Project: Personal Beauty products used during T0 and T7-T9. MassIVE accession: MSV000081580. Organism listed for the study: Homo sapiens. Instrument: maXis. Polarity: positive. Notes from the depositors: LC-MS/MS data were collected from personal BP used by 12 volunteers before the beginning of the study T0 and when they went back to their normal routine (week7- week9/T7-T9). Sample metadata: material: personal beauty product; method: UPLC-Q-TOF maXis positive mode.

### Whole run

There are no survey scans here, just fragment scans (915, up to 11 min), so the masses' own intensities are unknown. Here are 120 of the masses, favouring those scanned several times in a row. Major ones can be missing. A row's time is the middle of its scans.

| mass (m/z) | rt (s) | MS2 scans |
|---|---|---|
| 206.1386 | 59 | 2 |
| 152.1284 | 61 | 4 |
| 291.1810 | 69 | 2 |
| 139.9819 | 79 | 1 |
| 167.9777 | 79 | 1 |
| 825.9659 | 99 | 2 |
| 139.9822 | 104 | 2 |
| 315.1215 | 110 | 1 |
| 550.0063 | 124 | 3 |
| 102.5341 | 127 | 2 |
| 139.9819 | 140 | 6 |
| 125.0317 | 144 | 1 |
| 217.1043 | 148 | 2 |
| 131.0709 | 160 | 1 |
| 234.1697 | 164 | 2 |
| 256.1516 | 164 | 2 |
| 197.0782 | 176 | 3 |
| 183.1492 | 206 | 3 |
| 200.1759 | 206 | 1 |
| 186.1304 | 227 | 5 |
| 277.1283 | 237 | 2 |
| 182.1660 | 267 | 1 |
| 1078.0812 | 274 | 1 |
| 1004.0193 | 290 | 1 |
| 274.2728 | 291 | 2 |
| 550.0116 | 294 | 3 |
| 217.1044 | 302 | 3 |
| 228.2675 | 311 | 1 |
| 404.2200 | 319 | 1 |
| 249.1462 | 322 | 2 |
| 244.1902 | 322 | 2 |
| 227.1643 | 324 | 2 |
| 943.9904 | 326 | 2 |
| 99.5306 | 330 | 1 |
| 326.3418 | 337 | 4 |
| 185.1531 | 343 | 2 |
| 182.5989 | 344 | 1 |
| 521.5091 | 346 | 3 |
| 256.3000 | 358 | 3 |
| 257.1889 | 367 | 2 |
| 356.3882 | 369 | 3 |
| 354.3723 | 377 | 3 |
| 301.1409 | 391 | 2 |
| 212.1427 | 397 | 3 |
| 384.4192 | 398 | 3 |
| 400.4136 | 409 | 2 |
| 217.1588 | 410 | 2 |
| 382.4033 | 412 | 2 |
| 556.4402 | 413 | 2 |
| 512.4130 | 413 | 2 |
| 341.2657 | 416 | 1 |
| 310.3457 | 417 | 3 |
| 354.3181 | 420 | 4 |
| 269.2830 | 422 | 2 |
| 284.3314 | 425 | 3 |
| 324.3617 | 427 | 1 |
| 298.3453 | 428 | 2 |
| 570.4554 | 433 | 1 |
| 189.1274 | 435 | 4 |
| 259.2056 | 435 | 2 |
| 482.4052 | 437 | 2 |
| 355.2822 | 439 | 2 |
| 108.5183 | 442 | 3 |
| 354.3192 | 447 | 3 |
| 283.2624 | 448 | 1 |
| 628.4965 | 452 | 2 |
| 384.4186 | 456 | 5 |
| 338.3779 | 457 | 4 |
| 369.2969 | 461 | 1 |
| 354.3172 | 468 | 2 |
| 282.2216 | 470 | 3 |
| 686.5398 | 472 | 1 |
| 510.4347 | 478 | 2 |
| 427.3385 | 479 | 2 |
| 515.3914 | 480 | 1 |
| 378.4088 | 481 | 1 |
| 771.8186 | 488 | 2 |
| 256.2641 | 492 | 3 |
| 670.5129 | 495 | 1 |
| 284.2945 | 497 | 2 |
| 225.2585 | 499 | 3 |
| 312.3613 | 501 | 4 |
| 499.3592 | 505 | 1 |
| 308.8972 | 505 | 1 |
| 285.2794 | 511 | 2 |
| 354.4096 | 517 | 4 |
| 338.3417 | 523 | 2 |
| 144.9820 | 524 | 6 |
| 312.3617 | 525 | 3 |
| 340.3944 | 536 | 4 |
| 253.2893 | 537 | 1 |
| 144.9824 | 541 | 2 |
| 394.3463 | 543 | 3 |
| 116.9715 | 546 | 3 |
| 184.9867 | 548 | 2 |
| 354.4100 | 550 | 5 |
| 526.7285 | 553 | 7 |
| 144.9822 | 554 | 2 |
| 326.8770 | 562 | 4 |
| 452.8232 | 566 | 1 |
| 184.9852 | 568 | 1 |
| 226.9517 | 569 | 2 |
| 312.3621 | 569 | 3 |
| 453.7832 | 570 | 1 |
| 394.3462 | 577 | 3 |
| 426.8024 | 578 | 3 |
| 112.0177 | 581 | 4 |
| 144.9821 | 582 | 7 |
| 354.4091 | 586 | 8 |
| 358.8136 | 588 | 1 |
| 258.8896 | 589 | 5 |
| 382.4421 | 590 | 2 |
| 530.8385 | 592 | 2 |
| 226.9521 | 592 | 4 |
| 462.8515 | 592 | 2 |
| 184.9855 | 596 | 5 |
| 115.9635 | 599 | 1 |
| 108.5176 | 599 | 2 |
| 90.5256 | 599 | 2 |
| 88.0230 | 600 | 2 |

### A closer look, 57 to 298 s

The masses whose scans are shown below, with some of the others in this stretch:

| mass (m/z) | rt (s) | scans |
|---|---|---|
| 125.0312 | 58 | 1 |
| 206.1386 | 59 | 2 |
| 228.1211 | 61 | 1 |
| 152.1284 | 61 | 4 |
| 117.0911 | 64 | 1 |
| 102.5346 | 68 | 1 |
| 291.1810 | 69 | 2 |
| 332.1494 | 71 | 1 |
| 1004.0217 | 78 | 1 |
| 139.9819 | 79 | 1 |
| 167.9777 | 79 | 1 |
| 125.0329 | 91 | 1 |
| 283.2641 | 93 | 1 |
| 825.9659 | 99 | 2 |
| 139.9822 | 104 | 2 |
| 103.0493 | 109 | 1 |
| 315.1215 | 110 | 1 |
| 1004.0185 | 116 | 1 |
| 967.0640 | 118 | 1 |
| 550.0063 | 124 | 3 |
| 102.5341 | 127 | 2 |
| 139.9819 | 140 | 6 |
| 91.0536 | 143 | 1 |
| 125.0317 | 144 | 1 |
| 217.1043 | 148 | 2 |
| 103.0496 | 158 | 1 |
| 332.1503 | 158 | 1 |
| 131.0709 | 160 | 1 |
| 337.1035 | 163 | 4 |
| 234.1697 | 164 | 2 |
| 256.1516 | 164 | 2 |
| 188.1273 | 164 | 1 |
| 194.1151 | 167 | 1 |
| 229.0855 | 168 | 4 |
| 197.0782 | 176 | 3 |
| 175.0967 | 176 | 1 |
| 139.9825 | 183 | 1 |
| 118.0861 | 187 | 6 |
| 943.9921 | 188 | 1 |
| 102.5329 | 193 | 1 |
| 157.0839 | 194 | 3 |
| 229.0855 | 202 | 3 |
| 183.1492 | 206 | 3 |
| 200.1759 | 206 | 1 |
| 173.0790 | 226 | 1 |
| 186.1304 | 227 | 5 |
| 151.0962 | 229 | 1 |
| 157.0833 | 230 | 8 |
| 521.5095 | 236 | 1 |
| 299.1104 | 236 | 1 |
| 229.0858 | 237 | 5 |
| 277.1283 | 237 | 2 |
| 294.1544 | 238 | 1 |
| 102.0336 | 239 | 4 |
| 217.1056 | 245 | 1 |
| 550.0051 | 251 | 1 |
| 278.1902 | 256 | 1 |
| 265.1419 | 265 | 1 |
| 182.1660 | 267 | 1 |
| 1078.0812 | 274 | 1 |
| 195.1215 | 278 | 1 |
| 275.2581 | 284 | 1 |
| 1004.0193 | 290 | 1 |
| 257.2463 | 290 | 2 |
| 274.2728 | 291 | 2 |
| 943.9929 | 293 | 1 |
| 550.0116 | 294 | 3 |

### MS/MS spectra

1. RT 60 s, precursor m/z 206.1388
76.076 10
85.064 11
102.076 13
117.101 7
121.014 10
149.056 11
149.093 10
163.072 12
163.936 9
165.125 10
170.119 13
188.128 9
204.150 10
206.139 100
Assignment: Best ion formula, uncertain: C9H20NO4+.

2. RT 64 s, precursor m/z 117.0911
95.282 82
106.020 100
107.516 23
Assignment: Best ion formula, uncertain: C6H13O2+. This scan alone may not settle the call.

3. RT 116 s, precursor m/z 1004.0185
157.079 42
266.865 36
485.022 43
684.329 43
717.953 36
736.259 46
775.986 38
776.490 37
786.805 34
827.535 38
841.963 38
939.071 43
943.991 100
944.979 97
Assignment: Losses from the precursor: C2H4O2 to 943.991, C6H10O5 to 841.963.

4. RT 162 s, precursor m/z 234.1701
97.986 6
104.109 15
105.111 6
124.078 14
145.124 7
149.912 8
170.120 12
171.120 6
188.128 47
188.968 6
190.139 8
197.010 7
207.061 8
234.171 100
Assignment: Best ion formula, uncertain: C11H24NO4+.

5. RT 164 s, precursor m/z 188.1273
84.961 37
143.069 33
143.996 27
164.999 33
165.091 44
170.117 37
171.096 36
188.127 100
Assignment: Best ion formula, uncertain: C9H18NO3+. Possibly formed in the source.

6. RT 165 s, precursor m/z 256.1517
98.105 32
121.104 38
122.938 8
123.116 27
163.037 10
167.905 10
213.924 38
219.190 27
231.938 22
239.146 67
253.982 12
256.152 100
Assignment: Best ion formula, uncertain: C11H23NNaO4+. Another ion of the same compound would help confirm this. Some main peaks are unassigned, so the spectrum may be mixed.

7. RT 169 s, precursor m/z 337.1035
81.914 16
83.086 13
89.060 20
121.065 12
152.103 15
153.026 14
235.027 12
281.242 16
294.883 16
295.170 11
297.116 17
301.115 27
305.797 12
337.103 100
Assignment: Unknown.

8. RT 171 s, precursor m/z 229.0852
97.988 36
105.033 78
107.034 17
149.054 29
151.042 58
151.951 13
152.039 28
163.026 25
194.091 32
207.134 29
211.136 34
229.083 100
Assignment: Best ion formula, uncertain: C14H13O3+. Some main peaks are unassigned, so the spectrum may be mixed.

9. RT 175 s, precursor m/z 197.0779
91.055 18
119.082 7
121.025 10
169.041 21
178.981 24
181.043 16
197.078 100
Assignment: Best ion formula, uncertain: C8H14NaO4+. Another ion of the same compound would help confirm this.

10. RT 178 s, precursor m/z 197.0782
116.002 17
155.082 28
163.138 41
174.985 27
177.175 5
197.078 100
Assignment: Best ion formula, uncertain: C8H14NaO4+. Another ion of the same compound would help confirm this.

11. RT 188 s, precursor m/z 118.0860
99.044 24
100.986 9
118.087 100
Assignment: Best ion formula, uncertain: C5H12NO2+. This scan alone may not settle the call.

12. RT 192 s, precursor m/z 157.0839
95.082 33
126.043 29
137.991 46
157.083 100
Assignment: Ion formula C6H14NaO3+; adduct and structure open. Another ion of the same compound would help confirm this.

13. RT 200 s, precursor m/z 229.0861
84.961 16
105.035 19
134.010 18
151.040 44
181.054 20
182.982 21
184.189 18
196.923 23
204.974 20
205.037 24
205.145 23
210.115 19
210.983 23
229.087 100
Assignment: Best ion formula, uncertain: C14H13O3+. Some main peaks are unassigned, so the spectrum may be mixed.

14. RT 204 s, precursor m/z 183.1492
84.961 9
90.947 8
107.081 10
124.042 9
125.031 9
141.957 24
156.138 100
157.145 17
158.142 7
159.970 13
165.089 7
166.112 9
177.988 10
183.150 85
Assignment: Ion C10H19N2O+, likely [M+H]+ of C10H18N2O; structure open. This scan alone may not settle the call.
Assigned peaks: 183.150 = C10H19N2O+ (precursor); 156.138 = C9H18NO+ (HCN lost)

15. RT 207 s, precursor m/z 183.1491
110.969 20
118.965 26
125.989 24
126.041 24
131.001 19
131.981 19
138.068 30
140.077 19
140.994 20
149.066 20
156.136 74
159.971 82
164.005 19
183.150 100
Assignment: Ion formula C10H19N2O+; adduct and structure open. This scan alone may not settle the call. Some main peaks are unassigned, so the spectrum may be mixed.

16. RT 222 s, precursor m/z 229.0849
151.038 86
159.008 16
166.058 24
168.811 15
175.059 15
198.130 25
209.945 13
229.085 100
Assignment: Ion C14H13O3+, likely [M+H]+ of C14H12O3; structure open. This scan alone may not settle the call.
Assigned peaks: 229.085 = C14H13O3+ (precursor); 151.038 = C8H7O3+ (C6H6 lost)
Possible structures for C14H12O3 [M+H]+ (probability): oxybenzone, COc1ccc(C(=O)c2ccccc2)c(O)c1, p=29%; other, p=71%

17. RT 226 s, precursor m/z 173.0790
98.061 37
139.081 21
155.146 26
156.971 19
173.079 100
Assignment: Best ion formula, uncertain: C6H14NaO4+. Another ion of the same compound would help confirm this.

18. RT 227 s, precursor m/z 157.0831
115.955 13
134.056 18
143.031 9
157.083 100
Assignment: Best ion formula, uncertain: C6H14NaO3+. Another ion of the same compound would help confirm this.

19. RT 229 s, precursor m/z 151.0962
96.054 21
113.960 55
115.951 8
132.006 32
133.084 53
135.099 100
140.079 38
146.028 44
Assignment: Best ion formula, uncertain: C6H15O4+. Some main peaks are unassigned, so the spectrum may be mixed.

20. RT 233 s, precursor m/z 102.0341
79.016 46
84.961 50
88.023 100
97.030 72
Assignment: Best ion formula, uncertain: C7H4N+. Another ion of the same compound would help confirm this. Some main peaks are unassigned, so the spectrum may be mixed.

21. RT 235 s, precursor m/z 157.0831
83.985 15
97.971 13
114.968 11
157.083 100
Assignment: Best ion formula, uncertain: C6H14NaO3+. Another ion of the same compound would help confirm this.

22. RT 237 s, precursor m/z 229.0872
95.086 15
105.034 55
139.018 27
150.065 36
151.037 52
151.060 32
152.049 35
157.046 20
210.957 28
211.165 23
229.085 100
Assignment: Best ion formula, uncertain: C14H13O3+. This scan alone may not settle the call.

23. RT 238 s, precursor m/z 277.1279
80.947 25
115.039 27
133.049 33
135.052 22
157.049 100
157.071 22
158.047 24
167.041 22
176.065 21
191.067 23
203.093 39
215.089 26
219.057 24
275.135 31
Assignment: [M+H]+ of C12H20O7; best candidate, uncertain: Triethyl citrate, CCOC(=O)CC(O)(CC(=O)OCC)C(=O)OCC. Some main peaks are unassigned, so the spectrum may be mixed.

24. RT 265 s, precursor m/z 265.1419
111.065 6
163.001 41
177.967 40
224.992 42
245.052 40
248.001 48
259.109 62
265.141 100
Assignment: Ion formula C13H22NaO4+; adduct and structure open. Another ion of the same compound would help confirm this. Some main peaks are unassigned, so the spectrum may be mixed.

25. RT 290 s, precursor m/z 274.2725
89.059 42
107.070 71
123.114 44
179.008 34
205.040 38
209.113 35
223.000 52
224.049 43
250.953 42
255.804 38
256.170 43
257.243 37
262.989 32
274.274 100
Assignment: Best ion formula, uncertain: C16H36NO2+. This scan alone may not settle the call. Some main peaks are unassigned, so the spectrum may be mixed.

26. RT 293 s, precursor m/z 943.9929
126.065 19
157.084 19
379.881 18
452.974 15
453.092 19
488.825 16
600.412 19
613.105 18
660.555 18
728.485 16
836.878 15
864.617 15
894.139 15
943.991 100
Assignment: No confident match or formula.

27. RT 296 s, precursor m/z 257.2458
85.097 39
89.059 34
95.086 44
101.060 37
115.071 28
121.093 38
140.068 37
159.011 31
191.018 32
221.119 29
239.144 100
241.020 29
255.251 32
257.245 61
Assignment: Unassigned.

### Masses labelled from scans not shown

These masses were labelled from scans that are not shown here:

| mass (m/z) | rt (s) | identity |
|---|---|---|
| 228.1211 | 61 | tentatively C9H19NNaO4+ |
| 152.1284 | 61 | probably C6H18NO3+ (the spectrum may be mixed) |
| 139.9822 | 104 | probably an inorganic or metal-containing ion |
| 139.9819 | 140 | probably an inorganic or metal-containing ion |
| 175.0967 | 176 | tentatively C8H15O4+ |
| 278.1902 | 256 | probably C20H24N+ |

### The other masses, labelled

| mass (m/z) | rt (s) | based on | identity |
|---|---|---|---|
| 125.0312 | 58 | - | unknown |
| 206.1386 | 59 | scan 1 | tentatively C9H20NO4+ |
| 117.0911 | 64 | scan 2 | tentatively C6H13O2+ |
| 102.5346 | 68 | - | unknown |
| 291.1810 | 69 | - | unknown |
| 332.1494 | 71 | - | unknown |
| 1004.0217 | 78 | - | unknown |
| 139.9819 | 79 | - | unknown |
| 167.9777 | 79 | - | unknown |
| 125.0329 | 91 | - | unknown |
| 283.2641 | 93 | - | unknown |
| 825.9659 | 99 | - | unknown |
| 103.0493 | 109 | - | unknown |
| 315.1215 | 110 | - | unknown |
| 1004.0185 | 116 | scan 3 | unknown |
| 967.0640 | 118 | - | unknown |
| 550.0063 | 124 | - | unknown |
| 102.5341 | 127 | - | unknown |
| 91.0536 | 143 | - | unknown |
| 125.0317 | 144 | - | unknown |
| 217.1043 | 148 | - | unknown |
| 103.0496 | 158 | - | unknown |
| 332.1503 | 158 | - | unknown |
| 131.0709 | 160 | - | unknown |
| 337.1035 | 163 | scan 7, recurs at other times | unknown (perhaps background, or a peak's tail) |
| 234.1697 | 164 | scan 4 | tentatively C11H24NO4+ |
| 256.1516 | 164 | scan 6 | tentatively C11H23NNaO4+ (the spectrum may be mixed) |
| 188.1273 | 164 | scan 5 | tentatively C9H18NO3+ |
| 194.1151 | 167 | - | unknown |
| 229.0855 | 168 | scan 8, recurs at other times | tentatively C14H13O3+ (the spectrum may be mixed) (perhaps background, or a peak's tail) |
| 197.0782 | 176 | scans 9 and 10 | tentatively C8H14NaO4+ |
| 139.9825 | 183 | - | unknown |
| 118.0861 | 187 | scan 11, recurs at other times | tentatively C5H12NO2+ (perhaps background, or a peak's tail) |
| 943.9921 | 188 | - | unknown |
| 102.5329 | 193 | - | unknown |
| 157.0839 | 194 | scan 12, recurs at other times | probably C6H14NaO3+ (perhaps background, or a peak's tail) |
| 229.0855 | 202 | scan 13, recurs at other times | tentatively C14H13O3+ (the spectrum may be mixed) (perhaps background, or a peak's tail) |
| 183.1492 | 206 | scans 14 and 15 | probably C10H18N2O [M+H]+ |
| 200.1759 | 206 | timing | probably [M+NH4]+ of the molecule that gives 183.1492 (C10H18N2O) |
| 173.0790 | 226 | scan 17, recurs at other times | tentatively C6H14NaO4+ (perhaps background, or a peak's tail) |
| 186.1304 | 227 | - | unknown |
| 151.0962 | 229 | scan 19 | tentatively C6H15O4+ (the spectrum may be mixed) |
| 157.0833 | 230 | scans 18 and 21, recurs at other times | tentatively C6H14NaO3+ (perhaps background, or a peak's tail) |
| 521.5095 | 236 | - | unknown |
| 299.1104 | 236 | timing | probably [M+Na]+ of the molecule that gives 277.1283 (tentatively Triethyl citrate), usually a lab contaminant |
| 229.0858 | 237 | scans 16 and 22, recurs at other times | probably C14H12O3 [M+H]+ (perhaps background, or a peak's tail) |
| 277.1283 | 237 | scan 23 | tentatively Triethyl citrate, C12H20O7 [M+H]+ (the spectrum may be mixed), usually a lab contaminant |
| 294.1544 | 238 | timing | probably [M+NH4]+ of the molecule that gives 277.1283 (tentatively Triethyl citrate), usually a lab contaminant |
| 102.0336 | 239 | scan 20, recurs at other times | tentatively C7H4N+ (the spectrum may be mixed) (perhaps background, or a peak's tail) |
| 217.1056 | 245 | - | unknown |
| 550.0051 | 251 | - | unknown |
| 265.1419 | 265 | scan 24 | probably C13H22NaO4+ (the spectrum may be mixed) |
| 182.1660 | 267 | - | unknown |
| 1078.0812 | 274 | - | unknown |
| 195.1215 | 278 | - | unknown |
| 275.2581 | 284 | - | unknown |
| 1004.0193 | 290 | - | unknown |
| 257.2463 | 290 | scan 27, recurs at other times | unknown (perhaps background, or a peak's tail) |
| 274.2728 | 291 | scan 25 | tentatively C16H36NO2+ (the spectrum may be mixed) |
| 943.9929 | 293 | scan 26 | unknown |
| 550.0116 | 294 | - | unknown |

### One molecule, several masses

- At 206 s, 2 masses probably come from one molecule, C10H18N2O: 183.1492 [M+H]+ and 200.1759 [M+NH4]+.
- At 237 s, 3 masses probably come from one molecule, tentatively Triethyl citrate (C12H20O7), usually a lab contaminant: 277.1283 [M+H]+, 299.1104 [M+Na]+ and 294.1544 [M+NH4]+.